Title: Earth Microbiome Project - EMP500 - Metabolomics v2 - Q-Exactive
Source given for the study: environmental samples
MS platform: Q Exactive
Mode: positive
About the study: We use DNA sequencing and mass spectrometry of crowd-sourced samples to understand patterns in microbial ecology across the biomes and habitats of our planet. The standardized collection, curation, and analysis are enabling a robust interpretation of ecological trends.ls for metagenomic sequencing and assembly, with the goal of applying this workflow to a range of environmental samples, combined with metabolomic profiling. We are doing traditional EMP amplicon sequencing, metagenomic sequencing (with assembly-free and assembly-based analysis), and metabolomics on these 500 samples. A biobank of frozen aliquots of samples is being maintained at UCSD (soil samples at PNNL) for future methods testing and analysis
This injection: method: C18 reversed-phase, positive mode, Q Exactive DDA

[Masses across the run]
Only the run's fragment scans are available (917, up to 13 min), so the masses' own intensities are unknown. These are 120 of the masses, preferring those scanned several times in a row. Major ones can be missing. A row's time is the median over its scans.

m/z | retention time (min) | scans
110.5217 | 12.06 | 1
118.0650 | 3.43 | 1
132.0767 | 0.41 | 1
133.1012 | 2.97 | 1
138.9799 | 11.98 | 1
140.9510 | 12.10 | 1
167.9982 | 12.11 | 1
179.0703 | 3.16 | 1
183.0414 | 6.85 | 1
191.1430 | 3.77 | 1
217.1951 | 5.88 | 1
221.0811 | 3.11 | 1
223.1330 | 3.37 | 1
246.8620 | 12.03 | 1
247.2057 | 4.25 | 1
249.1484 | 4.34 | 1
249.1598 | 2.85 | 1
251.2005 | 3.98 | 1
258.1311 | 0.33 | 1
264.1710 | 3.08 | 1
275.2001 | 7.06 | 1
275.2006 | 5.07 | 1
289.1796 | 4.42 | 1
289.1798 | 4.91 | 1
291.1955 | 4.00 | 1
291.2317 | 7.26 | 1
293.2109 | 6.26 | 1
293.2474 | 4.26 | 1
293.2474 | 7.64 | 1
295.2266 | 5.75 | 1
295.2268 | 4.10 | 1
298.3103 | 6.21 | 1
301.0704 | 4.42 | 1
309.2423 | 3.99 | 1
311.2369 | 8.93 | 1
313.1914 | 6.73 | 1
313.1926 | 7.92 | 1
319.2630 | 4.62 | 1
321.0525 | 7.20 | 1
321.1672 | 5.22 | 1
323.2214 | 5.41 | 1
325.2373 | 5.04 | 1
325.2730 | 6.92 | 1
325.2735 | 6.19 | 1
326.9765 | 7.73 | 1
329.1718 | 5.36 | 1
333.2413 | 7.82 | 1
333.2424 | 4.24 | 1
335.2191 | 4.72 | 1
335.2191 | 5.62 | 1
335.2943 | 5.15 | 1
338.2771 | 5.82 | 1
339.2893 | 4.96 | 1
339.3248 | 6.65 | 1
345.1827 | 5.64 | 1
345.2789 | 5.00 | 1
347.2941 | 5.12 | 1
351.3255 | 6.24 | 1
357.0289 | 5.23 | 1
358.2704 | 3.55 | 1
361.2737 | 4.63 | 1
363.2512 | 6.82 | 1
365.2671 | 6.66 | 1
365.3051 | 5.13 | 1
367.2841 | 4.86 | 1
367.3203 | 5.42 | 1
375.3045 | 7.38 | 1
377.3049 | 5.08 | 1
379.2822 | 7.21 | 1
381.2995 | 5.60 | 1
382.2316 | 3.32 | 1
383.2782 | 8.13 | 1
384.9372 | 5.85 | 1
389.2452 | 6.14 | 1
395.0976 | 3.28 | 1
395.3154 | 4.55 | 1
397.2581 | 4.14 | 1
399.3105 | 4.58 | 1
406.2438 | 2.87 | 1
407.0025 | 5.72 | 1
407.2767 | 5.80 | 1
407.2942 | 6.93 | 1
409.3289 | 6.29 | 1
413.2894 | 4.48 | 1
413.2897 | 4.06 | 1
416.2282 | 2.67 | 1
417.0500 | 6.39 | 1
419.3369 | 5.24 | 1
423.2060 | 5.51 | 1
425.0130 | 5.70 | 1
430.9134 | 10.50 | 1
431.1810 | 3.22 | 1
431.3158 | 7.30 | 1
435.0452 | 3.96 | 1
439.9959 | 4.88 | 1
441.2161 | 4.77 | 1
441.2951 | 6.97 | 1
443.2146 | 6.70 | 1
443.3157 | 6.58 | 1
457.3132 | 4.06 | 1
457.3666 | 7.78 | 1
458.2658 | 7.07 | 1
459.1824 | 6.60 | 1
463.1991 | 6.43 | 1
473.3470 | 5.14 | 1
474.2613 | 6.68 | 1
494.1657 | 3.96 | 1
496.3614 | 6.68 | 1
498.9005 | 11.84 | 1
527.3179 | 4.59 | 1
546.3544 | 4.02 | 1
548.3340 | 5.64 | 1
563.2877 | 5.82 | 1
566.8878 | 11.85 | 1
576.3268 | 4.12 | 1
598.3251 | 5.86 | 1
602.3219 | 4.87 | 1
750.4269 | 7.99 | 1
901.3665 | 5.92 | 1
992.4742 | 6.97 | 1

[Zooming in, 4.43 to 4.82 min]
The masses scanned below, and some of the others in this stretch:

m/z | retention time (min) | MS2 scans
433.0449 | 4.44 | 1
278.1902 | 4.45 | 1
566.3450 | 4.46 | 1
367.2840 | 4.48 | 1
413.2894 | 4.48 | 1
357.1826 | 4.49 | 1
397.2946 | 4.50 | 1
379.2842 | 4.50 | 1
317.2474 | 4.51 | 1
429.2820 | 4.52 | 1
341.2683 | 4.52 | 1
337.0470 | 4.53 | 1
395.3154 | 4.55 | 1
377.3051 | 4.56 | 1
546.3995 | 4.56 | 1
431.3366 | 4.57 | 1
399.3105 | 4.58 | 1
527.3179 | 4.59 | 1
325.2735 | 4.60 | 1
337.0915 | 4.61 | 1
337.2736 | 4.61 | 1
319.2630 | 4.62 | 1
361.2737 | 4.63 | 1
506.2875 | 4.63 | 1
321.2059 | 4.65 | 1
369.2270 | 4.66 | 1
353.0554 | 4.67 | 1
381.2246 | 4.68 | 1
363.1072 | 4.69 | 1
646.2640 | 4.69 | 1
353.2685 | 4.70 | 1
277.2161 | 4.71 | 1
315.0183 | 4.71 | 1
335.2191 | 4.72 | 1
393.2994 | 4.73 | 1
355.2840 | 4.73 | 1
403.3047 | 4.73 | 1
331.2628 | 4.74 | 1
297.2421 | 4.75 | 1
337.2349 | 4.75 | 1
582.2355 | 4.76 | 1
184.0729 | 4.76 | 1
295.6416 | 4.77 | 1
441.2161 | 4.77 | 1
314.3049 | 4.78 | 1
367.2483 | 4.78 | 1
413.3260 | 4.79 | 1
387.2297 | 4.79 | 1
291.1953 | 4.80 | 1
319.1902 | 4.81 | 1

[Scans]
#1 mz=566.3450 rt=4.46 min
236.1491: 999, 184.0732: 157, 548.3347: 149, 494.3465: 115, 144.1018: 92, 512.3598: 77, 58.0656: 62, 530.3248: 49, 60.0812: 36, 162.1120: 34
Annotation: Mass differences fit H2O to 548.3347. By mass alone: 144.1018 C7H14NO2+, 58.0656 C3H8N+. Tentative formulas, best first: C29H53KNO7+, score 0.49; C32H49NNaO6+, score 0.29. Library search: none.

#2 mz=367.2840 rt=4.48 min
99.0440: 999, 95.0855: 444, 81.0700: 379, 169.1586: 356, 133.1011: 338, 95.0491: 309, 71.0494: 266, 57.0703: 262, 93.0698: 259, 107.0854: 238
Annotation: Likely the lipid FA 22:3;O2 (C22H38O4, [M+H]+).
Peak assignments:
- 57.0703 = C4H9+
- 71.0494 = C4H7O+
- 81.0700 = C6H9+
- 93.0698 = C7H9+
- 95.0491 = C6H7O+
- 95.0855 = C7H11+
- 99.0440 = C5H7O2+
- 107.0854 = C8H11+
- 169.1586 = C11H21O+

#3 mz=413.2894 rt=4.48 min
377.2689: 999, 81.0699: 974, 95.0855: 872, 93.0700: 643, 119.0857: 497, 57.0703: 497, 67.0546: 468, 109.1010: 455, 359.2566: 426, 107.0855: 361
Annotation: Mass differences fit 2 H2O to 377.2689, 3 H2O to 359.2566. Tentative formulas, best first: C23H41O6+, score 0.90. The first would be C23H40O6 as [M+H]+. If C23H41O6+: assigned product ions: 377.2689 C23H37O4+, 119.0857 C9H11+, 109.1010 C8H13+, 107.0855 C8H11+, 95.0855 C7H11+, 93.0700 C7H9+, 81.0699 C6H9+, 67.0546 C5H7+, 57.0703 C4H9+. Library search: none.

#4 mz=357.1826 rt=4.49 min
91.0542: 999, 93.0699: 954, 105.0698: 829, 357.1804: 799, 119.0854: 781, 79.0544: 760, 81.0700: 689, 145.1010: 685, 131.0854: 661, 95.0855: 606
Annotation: Tentative composition C20H30KO3+. Another ion of the same compound would help confirm this.
Peak assignments:
- 79.0544 = C6H7+
- 81.0700 = C6H9+
- 91.0542 = C7H7+
- 93.0699 = C7H9+
- 95.0855 = C7H11+
- 105.0698 = C8H9+
- 119.0854 = C9H11+
- 357.1804 = precursor

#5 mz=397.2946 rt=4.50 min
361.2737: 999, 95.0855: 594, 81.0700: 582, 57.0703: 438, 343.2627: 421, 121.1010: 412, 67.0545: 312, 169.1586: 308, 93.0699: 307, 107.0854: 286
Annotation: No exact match. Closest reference: FA 20:3;O2 ([M+H]+ 339.2530), shifted by +58.0419 (+C3H6O). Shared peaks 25, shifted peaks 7. Formula C23H40O5, [M+H]+. The scaffold is a hypothesis.
Peak assignments:
- 57.0703 = C4H9+
- 67.0545 = C5H7+
- 81.0700 = C6H9+
- 93.0699 = C7H9+
- 95.0855 = C7H11+
- 107.0854 = C8H11+
- 169.1586 = C11H21O+
- 361.2737 = C23H37O3+ (2 H2O lost)

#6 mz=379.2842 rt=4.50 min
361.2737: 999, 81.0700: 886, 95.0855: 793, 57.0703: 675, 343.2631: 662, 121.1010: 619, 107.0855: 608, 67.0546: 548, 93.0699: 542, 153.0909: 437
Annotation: Appears at about the same time as scan 5, and the two masses fit one molecule, C23H40O5, as [M+H]+ there and [M+H-H2O]+ here. So this ion is probably C23H39O4+.
Peak assignments:
- 67.0546 = C5H7+
- 81.0700 = C6H9+
- 93.0699 = C7H9+
- 95.0855 = C7H11+
- 107.0855 = C8H11+
- 343.2631 = C23H35O2+ (2 H2O lost)
- 361.2737 = C23H37O3+ (H2O lost)

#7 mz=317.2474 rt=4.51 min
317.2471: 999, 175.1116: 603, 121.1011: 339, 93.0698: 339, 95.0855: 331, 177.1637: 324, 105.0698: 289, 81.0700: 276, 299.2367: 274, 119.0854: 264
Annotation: Composition C21H33O2+; not identified further.
Peak assignments:
- 81.0700 = C6H9+
- 93.0698 = C7H9+
- 95.0855 = C7H11+
- 105.0698 = C8H9+
- 119.0854 = C9H11+
- 175.1116 = C12H15O+
- 177.1637 = C13H21+
- 299.2367 = C21H31O+ (H2O lost)
- 317.2471 = precursor
Structure candidates for C21H32O2 [M+H]+, most likely first:
- 0.06 CCC1CCC2C3CCC4=CC(=O)CC(O)C4(C)C3CCC12C
- 0.04 5beta-pregnan-3,20-dione, CC(=O)C1CCC2C3CCC4CC(=O)CCC4(C)C3CCC12C
- 0.03 Norboletone, CCC1(O)CCC2C3CCC4=CC(=O)CCC4C3CCC21CC
- 0.87 other

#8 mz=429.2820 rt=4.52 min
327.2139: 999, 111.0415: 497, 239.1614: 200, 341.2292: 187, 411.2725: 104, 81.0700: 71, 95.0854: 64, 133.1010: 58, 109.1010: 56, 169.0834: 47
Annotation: Ion C19H37N6O5+; neutral C19H36N6O5, RDBE 5; structure open.
Peak assignments:
- 81.0700 = C6H9+
- 95.0854 = C7H11+
- 109.1010 = C8H13+
- 239.1614 = C10H19N6O+
- 327.2139 = C14H27N6O3+
- 341.2292 = C15H29N6O3+ (C4H8O2 lost)
- 411.2725 = C19H35N6O4+ (H2O lost)

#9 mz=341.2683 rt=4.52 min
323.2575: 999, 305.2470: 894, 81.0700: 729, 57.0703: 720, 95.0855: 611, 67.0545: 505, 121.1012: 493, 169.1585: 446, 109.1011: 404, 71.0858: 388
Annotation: Tentatively the lipid FA 20:2;O2 (C20H36O4, [M+H]+).
Peak assignments:
- 57.0703 = C4H9+
- 67.0545 = C5H7+
- 71.0858 = C5H11+
- 81.0700 = C6H9+
- 95.0855 = C7H11+
- 109.1011 = C8H13+
- 169.1585 = C11H21O+
- 305.2470 = C20H33O2+ (2 H2O lost)
- 323.2575 = C20H35O3+ (H2O lost)

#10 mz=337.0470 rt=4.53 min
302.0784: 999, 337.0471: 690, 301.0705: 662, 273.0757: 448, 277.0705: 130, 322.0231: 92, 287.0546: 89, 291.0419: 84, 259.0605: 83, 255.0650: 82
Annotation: Likely formula C16H13ClO6 ([M+H]+, ion C16H14ClO6+).
Peak assignments:
- 255.0650 = C15H11O4+ (CH3ClO2 lost)
- 259.0605 = C14H11O5+ (C2H3ClO lost)
- 273.0757 = C15H13O5+ (CHClO lost)
- 277.0705 = C14H13O6+ (C2HCl lost)
- 287.0546 = C15H11O6+ (CH3Cl lost)
- 291.0419 = C15H12ClO4+ (CH2O2 lost)
- 301.0705 = C16H13O6+ (HCl lost)
- 302.0784 = C16H14O6+•
- 337.0471 = precursor

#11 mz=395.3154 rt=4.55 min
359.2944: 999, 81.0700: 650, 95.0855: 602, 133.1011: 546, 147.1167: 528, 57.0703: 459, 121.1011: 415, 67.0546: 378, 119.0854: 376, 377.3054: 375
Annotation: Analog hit: FA 18:2;O3 | [M+H-H2O]+ | delta +84.0939 | +C6H12. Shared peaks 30, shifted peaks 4. That gives C24H43O4+. Suggests C6H12 more (longer chain). The link is tentative.
Peak assignments:
- 67.0546 = C5H7+
- 81.0700 = C6H9+
- 95.0855 = C7H11+
- 119.0854 = C9H11+
- 359.2944 = C24H39O2+ (2 H2O lost)
- 377.3054 = C24H41O3+ (H2O lost)

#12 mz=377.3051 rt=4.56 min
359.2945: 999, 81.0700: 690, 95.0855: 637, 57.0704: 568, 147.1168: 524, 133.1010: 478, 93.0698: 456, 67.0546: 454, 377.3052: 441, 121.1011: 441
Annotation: Composition C24H41O3+; not identified further.
Peak assignments:
- 57.0704 = C4H9+
- 67.0546 = C5H7+
- 81.0700 = C6H9+
- 93.0698 = C7H9+
- 95.0855 = C7H11+
- 359.2945 = C24H39O2+ (H2O lost)
- 377.3052 = precursor

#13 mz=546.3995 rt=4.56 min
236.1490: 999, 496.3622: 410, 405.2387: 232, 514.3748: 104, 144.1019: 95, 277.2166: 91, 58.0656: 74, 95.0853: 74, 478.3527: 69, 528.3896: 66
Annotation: Tentative formulas, best first: C29H56NO8+, score 0.89. The first would be C29H55NO8 as [M+H]+. If C29H56NO8+: assigned ions: 528.3896 C29H54NO7+, 514.3748 C28H52NO7+, 496.3622 C28H50NO6+, 478.3527 C28H48NO5+, 277.2166 C18H29O2+, 236.1490 C10H22NO5+, 144.1019 C7H14NO2+, 95.0853 C7H11+, 58.0656 C3H8N+. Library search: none.

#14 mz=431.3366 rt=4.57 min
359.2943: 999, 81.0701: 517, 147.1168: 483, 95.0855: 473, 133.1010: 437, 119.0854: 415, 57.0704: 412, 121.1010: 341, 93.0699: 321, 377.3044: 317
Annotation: Likely formula C24H46O6 ([M+H]+, ion C24H47O6+).
Peak assignments:
- 57.0704 = C4H9+
- 81.0701 = C6H9+
- 93.0699 = C7H9+
- 95.0855 = C7H11+
- 119.0854 = C9H11+
- 359.2943 = C24H39O2+
- 377.3044 = C24H41O3+ (3 H2O lost)

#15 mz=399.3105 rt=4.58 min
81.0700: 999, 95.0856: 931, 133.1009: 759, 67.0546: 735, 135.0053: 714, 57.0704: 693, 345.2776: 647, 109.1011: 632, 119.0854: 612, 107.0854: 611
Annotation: Tentative composition C23H43O5+. Another ion of the same compound would help confirm this.
Peak assignments:
- 57.0704 = C4H9+
- 67.0546 = C5H7+
- 81.0700 = C6H9+
- 95.0856 = C7H11+
- 107.0854 = C8H11+
- 109.1011 = C8H13+
- 119.0854 = C9H11+
- 345.2776 = C23H37O2+ (3 H2O lost)

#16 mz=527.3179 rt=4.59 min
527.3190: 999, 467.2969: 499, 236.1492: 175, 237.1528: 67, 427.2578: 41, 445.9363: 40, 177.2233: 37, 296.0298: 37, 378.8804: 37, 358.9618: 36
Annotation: Mass differences fit C2H4O2 to 467.2969. No formula scored well. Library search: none.

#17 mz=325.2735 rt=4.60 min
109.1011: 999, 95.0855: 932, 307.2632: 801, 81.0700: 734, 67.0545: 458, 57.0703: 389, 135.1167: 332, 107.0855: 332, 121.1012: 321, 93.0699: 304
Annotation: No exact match. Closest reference: FA 18:3;O ([M+H]+ 295.2268), shifted by +30.0470 (+C2H6). 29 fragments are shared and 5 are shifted. Formula C20H36O3, [M+H]+. The link is tentative.
Peak assignments:
- 57.0703 = C4H9+
- 67.0545 = C5H7+
- 81.0700 = C6H9+
- 93.0699 = C7H9+
- 95.0855 = C7H11+
- 107.0855 = C8H11+
- 109.1011 = C8H13+
- 307.2632 = C20H35O2+ (H2O lost)

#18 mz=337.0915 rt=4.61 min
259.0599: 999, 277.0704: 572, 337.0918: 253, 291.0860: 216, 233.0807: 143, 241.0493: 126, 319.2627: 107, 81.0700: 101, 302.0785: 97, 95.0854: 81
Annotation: Composition C16H17O8+; not identified further.
Peak assignments:
- 81.0700 = C6H9+
- 95.0854 = C7H11+
- 233.0807 = C13H13O4+
- 241.0493 = C14H9O4+
- 259.0599 = C14H11O5+ (C2H6O3 lost)
- 277.0704 = C14H13O6+ (C2H4O2 lost)
- 291.0860 = C15H15O6+ (CH2O2 lost)
- 337.0918 = precursor

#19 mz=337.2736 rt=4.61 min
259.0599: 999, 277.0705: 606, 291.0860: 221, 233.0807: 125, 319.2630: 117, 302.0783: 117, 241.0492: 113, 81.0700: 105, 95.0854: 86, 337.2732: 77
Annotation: Tentative composition C21H37O3+. Much of the strong signal is not assigned to this ion.

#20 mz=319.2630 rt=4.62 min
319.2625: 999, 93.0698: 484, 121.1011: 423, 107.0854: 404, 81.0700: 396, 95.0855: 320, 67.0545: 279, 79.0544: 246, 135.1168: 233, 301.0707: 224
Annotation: Tentatively the lipid FA 20:3;O methyl ester (C21H36O3, [M+H-H2O]+).
Peak assignments:
- 67.0545 = C5H7+
- 79.0544 = C6H7+
- 81.0700 = C6H9+
- 93.0698 = C7H9+
- 95.0855 = C7H11+
- 107.0854 = C8H11+
- 319.2625 = precursor

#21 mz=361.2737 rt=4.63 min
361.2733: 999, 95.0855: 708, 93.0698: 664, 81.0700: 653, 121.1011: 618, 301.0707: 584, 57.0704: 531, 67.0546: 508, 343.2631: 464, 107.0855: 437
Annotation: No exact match. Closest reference: FA 20:4;O ([M+H-H2O]+ 303.2319), shifted by +58.0419 (+C3H6O). (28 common, 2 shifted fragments) Ion formula C23H37O3+. The formula is firmer than the structure.
Peak assignments:
- 57.0704 = C4H9+
- 67.0546 = C5H7+
- 81.0700 = C6H9+
- 93.0698 = C7H9+
- 95.0855 = C7H11+
- 107.0855 = C8H11+
- 343.2631 = C23H35O2+ (H2O lost)
- 361.2733 = precursor

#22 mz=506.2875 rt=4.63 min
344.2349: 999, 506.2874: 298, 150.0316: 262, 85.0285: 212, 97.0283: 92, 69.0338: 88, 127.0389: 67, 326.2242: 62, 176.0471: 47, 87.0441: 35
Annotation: Mass differences fit C6H10O5 to 344.2349. By mass alone: 127.0389 C6H7O3+, 97.0283 C5H5O2+, 85.0285 C4H5O2+, 69.0338 C4H5O+. Tentative formulas, best first: C24H45NO8P+, score 0.49. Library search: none.

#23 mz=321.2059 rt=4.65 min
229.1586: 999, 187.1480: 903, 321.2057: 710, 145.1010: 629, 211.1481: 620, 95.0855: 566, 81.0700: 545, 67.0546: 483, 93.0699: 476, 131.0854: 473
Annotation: Likely formula C19H28O4 ([M+H]+, ion C19H29O4+).
Peak assignments:
- 67.0546 = C5H7+
- 81.0700 = C6H9+
- 93.0699 = C7H9+
- 95.0855 = C7H11+
- 187.1480 = C14H19+
- 211.1481 = C16H19+
- 229.1586 = C16H21O+ (C3H8O3 lost)
- 321.2057 = precursor

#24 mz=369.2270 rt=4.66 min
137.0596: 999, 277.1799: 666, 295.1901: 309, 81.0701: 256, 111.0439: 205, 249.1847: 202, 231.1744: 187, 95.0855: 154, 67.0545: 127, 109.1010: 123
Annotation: Composition C20H33O6+; not identified further.
Peak assignments:
- 67.0545 = C5H7+
- 81.0701 = C6H9+
- 95.0855 = C7H11+
- 109.1010 = C8H13+
- 111.0439 = C6H7O2+
- 137.0596 = C8H9O2+
- 231.1744 = C16H23O+
- 249.1847 = C16H25O2+
- 277.1799 = C17H25O3+ (C3H8O3 lost)
- 295.1901 = C17H27O4+ (C3H6O2 lost)

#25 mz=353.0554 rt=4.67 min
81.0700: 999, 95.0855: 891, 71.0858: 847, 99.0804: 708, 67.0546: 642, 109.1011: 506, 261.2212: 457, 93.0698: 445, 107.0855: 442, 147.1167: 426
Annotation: By mass alone: 109.1011 C8H13+, 107.0855 C8H11+, 99.0804 C6H11O+, 95.0855 C7H11+, 93.0698 C7H9+, 81.0700 C6H9+, 71.0858 C5H11+, 67.0546 C5H7+. Tentative formulas, best first: C12H19O8P2+, score 0.11. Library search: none.

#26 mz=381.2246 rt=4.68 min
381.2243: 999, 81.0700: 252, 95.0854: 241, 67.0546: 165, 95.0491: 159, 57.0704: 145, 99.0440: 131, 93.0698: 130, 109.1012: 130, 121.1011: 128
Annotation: Tentative composition C19H34NaO6+. Another ion of the same compound would help confirm this.
Peak assignments:
- 57.0704 = C4H9+
- 67.0546 = C5H7+
- 81.0700 = C6H9+
- 93.0698 = C7H9+
- 95.0491 = C6H7O+
- 95.0854 = C7H11+
- 99.0440 = C5H7O2+
- 109.1012 = C8H13+
- 381.2243 = precursor

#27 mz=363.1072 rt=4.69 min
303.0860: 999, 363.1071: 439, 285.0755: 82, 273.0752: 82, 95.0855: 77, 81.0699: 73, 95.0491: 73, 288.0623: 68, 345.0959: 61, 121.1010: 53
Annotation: Likely formula C18H18O8 ([M+H]+, ion C18H19O8+).
Peak assignments:
- 81.0699 = C6H9+
- 95.0491 = C6H7O+
- 95.0855 = C7H11+
- 273.0752 = C15H13O5+ (C3H6O3 lost)
- 285.0755 = C16H13O5+ (C2H6O3 lost)
- 303.0860 = C16H15O6+ (C2H4O2 lost)
- 345.0959 = C18H17O7+ (H2O lost)
- 363.1071 = precursor

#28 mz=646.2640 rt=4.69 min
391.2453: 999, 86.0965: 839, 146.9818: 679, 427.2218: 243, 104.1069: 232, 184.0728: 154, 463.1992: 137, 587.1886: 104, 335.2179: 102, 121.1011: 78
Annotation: By mass alone: 104.1069 C5H14NO+, 86.0965 C5H12N+. No formula scored well. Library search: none.

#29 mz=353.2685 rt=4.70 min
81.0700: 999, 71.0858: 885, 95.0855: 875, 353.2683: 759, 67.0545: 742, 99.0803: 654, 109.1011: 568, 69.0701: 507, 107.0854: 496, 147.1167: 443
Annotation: Composition C21H37O4+; not identified further.
Peak assignments:
- 67.0545 = C5H7+
- 69.0701 = C5H9+
- 71.0858 = C5H11+
- 81.0700 = C6H9+
- 95.0855 = C7H11+
- 99.0803 = C6H11O+
- 107.0854 = C8H11+
- 109.1011 = C8H13+
- 353.2683 = precursor

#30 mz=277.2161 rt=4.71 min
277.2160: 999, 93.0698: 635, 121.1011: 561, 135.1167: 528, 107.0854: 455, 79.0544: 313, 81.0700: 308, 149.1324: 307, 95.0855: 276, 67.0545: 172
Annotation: Composition C18H29O2+; not identified further.
Peak assignments:
- 67.0545 = C5H7+
- 79.0544 = C6H7+
- 81.0700 = C6H9+
- 93.0698 = C7H9+
- 95.0855 = C7H11+
- 107.0854 = C8H11+
- 149.1324 = C11H17+
- 277.2160 = precursor

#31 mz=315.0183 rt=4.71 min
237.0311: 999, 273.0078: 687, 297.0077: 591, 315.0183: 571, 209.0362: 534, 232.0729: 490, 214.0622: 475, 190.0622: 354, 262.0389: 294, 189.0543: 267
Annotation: Tentative composition C14H13Cl2O4+.
Peak assignments:
- 189.0543 = C11H9O3+
- 190.0622 = C11H10O3+•
- 209.0362 = C11H10ClO2+
- 214.0622 = C13H10O3+•
- 232.0729 = C13H12O4+•
- 237.0311 = C12H10ClO3+ (C2H3ClO lost)
- 262.0389 = C14H11ClO3+•
- 273.0078 = C12H11Cl2O3+ (C2H2O lost)
- 297.0077 = C14H11Cl2O3+ (H2O lost)
- 315.0183 = precursor

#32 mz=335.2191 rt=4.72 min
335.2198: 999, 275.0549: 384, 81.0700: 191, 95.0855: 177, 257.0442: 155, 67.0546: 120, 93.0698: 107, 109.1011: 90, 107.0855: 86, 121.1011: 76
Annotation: Likely formula C18H32O4 ([M+Na]+, ion C18H32NaO4+). A better scan would help confirm this.
Peak assignments:
- 67.0546 = C5H7+
- 81.0700 = C6H9+
- 93.0698 = C7H9+
- 95.0855 = C7H11+
- 107.0855 = C8H11+
- 109.1011 = C8H13+
- 335.2198 = precursor

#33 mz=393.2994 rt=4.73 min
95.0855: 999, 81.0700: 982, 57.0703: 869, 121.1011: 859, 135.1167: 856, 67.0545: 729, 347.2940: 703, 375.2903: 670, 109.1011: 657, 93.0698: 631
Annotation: Composition C24H41O4+; not identified further.
Peak assignments:
- 57.0703 = C4H9+
- 67.0545 = C5H7+
- 81.0700 = C6H9+
- 93.0698 = C7H9+
- 95.0855 = C7H11+
- 109.1011 = C8H13+
- 347.2940 = C23H39O2+ (CH2O2 lost)
- 375.2903 = C24H39O3+ (H2O lost)

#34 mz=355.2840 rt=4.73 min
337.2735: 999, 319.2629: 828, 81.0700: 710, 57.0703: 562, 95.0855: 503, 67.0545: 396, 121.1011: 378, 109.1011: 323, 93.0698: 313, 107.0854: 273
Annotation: Likely formula C21H38O4 ([M+H]+, ion C21H39O4+).
Peak assignments:
- 57.0703 = C4H9+
- 67.0545 = C5H7+
- 81.0700 = C6H9+
- 93.0698 = C7H9+
- 95.0855 = C7H11+
- 107.0854 = C8H11+
- 109.1011 = C8H13+
- 319.2629 = C21H35O2+ (2 H2O lost)
- 337.2735 = C21H37O3+ (H2O lost)

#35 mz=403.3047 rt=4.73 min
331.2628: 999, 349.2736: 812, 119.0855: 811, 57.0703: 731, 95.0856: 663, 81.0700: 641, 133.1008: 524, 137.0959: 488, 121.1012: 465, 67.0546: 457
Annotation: Tentatively the lipid FA 22:1;O4 (C22H42O6, [M+H]+).
Peak assignments:
- 57.0703 = C4H9+
- 67.0546 = C5H7+
- 81.0700 = C6H9+
- 95.0856 = C7H11+
- 119.0855 = C9H11+
- 137.0959 = C9H13O+
- 331.2628 = C22H35O2+
- 349.2736 = C22H37O3+ (3 H2O lost)

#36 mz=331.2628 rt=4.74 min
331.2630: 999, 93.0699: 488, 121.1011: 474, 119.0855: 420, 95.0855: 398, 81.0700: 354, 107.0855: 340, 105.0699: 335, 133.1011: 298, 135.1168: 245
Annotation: Composition C22H35O2+; not identified further.
Peak assignments:
- 81.0700 = C6H9+
- 93.0699 = C7H9+
- 95.0855 = C7H11+
- 105.0699 = C8H9+
- 107.0855 = C8H11+
- 119.0855 = C9H11+
- 331.2630 = precursor

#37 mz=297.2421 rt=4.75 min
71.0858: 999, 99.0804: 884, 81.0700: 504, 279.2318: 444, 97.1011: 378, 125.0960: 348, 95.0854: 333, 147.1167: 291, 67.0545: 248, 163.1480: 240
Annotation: Composition C18H33O3+; not identified further.
Peak assignments:
- 67.0545 = C5H7+
- 71.0858 = C5H11+
- 81.0700 = C6H9+
- 95.0854 = C7H11+
- 97.1011 = C7H13+
- 99.0804 = C6H11O+
- 125.0960 = C8H13O+
- 163.1480 = C12H19+
- 279.2318 = C18H31O2+ (H2O lost)

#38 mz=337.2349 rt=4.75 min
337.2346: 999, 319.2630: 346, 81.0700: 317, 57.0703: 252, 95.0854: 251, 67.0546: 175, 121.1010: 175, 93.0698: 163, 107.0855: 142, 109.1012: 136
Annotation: Tentative composition C18H34NaO4+. The call may need more than this one scan.
Peak assignments:
- 57.0703 = C4H9+
- 67.0546 = C5H7+
- 81.0700 = C6H9+
- 93.0698 = C7H9+
- 95.0854 = C7H11+
- 107.0855 = C8H11+
- 109.1012 = C8H13+
- 337.2346 = precursor

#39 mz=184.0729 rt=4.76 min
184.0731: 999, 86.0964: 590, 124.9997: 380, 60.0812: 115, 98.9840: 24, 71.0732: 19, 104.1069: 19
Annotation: Composition C5H15NO4P+; not identified further.
Peak assignments:
- 60.0812 = C3H10N+
- 86.0964 = C5H12N+ (H3PO4 lost)
- 98.9840 = H4O4P+ (C5H11N lost)
- 124.9997 = C2H6O4P+ (C3H9N lost)
- 184.0731 = precursor

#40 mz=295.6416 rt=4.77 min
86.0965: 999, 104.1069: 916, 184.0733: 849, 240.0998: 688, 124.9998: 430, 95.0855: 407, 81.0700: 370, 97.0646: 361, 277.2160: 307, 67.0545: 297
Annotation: By mass alone: 95.0855 C7H11+, 86.0965 C5H12N+, 81.0700 C6H9+, 67.0545 C5H7+. No formula scored well. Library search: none.

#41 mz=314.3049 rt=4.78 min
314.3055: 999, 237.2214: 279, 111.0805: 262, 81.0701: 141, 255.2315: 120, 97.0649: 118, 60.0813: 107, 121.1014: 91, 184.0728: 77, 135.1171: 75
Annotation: Composition C19H40NO2+; not identified further.
Peak assignments:
- 60.0813 = C3H10N+
- 81.0701 = C6H9+
- 97.0649 = C6H9O+
- 111.0805 = C7H11O+
- 237.2214 = C16H29O+
- 255.2315 = C16H31O2+ (C3H9N lost)
- 314.3055 = precursor

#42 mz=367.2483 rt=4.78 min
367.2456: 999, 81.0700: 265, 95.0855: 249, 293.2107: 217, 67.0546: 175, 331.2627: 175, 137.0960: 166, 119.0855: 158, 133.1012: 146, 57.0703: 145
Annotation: Composition C21H35O5+; not identified further.
Peak assignments:
- 57.0703 = C4H9+
- 67.0546 = C5H7+
- 81.0700 = C6H9+
- 95.0855 = C7H11+
- 119.0855 = C9H11+
- 137.0960 = C9H13O+
- 293.2107 = C18H29O3+ (C3H6O2 lost)
- 367.2456 = precursor

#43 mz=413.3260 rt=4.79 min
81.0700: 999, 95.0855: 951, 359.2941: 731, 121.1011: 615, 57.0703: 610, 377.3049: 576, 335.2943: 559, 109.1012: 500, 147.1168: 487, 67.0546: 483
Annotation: Likely formula C24H44O5 ([M+H]+, ion C24H45O5+).
Peak assignments:
- 57.0703 = C4H9+
- 67.0546 = C5H7+
- 81.0700 = C6H9+
- 95.0855 = C7H11+
- 109.1012 = C8H13+
- 335.2943 = C22H39O2+ (C2H6O3 lost)
- 359.2941 = C24H39O2+ (3 H2O lost)
- 377.3049 = C24H41O3+ (2 H2O lost)

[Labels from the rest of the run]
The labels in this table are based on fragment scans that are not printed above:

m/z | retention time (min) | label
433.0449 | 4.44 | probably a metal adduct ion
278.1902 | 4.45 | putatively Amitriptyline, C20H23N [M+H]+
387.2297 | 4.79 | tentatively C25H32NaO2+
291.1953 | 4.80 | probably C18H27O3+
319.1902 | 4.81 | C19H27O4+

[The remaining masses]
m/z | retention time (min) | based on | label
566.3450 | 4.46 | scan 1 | no label
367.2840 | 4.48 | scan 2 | likely FA 22:3;O2, C22H38O4 [M+H]+
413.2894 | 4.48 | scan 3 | no label
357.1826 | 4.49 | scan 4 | tentatively C20H30KO3+
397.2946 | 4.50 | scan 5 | probably C23H40O5 [M+H]+
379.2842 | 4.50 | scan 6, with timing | probably [M+H-H2O]+ of the molecule that gives 397.2946 (C23H40O5)
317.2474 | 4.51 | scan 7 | C21H33O2+
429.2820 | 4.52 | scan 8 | C19H37N6O5+
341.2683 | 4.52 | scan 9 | tentatively FA 20:2;O2, C20H36O4 [M+H]+
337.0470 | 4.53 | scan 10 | probably C16H13ClO6 [M+H]+
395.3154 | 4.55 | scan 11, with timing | probably [M+H-2H2O]+ of the molecule that gives 431.3366 (C24H46O6)
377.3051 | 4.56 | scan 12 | C24H41O3+
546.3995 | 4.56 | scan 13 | no label
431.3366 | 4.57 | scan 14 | probably C24H46O6 [M+H]+
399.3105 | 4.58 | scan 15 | tentatively C23H43O5+
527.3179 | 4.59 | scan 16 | no label
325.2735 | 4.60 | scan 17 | probably C20H36O3 [M+H]+
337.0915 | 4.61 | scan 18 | C16H17O8+
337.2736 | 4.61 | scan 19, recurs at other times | tentatively C21H37O3+ (the spectrum may be mixed) (perhaps background, or a peak's tail)
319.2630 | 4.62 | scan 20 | tentatively FA 20:3;O methyl ester, C21H36O3 [M+H-H2O]+
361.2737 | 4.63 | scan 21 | C23H37O3+
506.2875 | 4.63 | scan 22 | no label
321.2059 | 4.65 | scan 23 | probably C19H28O4 [M+H]+
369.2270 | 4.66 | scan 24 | C20H33O6+
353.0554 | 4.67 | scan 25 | no label
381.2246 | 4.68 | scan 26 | tentatively C19H34NaO6+
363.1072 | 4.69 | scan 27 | probably C18H18O8 [M+H]+
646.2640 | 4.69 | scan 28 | no label
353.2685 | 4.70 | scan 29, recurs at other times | C21H37O4+ (perhaps background, or a peak's tail)
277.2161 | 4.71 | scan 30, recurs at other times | C18H29O2+ (perhaps background, or a peak's tail)
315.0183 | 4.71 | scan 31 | tentatively C14H13Cl2O4+
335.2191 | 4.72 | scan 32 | probably C18H32O4 [M+Na]+
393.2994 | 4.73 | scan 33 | C24H41O4+
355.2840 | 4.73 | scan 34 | probably C21H38O4 [M+H]+
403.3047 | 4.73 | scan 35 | tentatively FA 22:1;O4, C22H42O6 [M+H]+
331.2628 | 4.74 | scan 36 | C22H35O2+
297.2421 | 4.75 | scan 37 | C18H33O3+
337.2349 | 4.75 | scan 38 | tentatively C18H34NaO4+
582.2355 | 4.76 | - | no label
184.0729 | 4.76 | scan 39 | C5H15NO4P+
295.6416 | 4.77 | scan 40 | no label
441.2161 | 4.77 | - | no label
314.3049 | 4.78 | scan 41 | C19H40NO2+
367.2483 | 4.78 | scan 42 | C21H35O5+
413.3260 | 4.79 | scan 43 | probably C24H44O5 [M+H]+

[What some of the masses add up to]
- At 4.50 min, 2 masses probably come from one molecule, C23H40O5: 397.2946 [M+H]+ and 379.2842 [M+H-H2O]+.
- At 4.57 min, 2 masses probably come from one molecule, C24H46O6: 431.3366 [M+H]+ and 395.3154 [M+H-2H2O]+.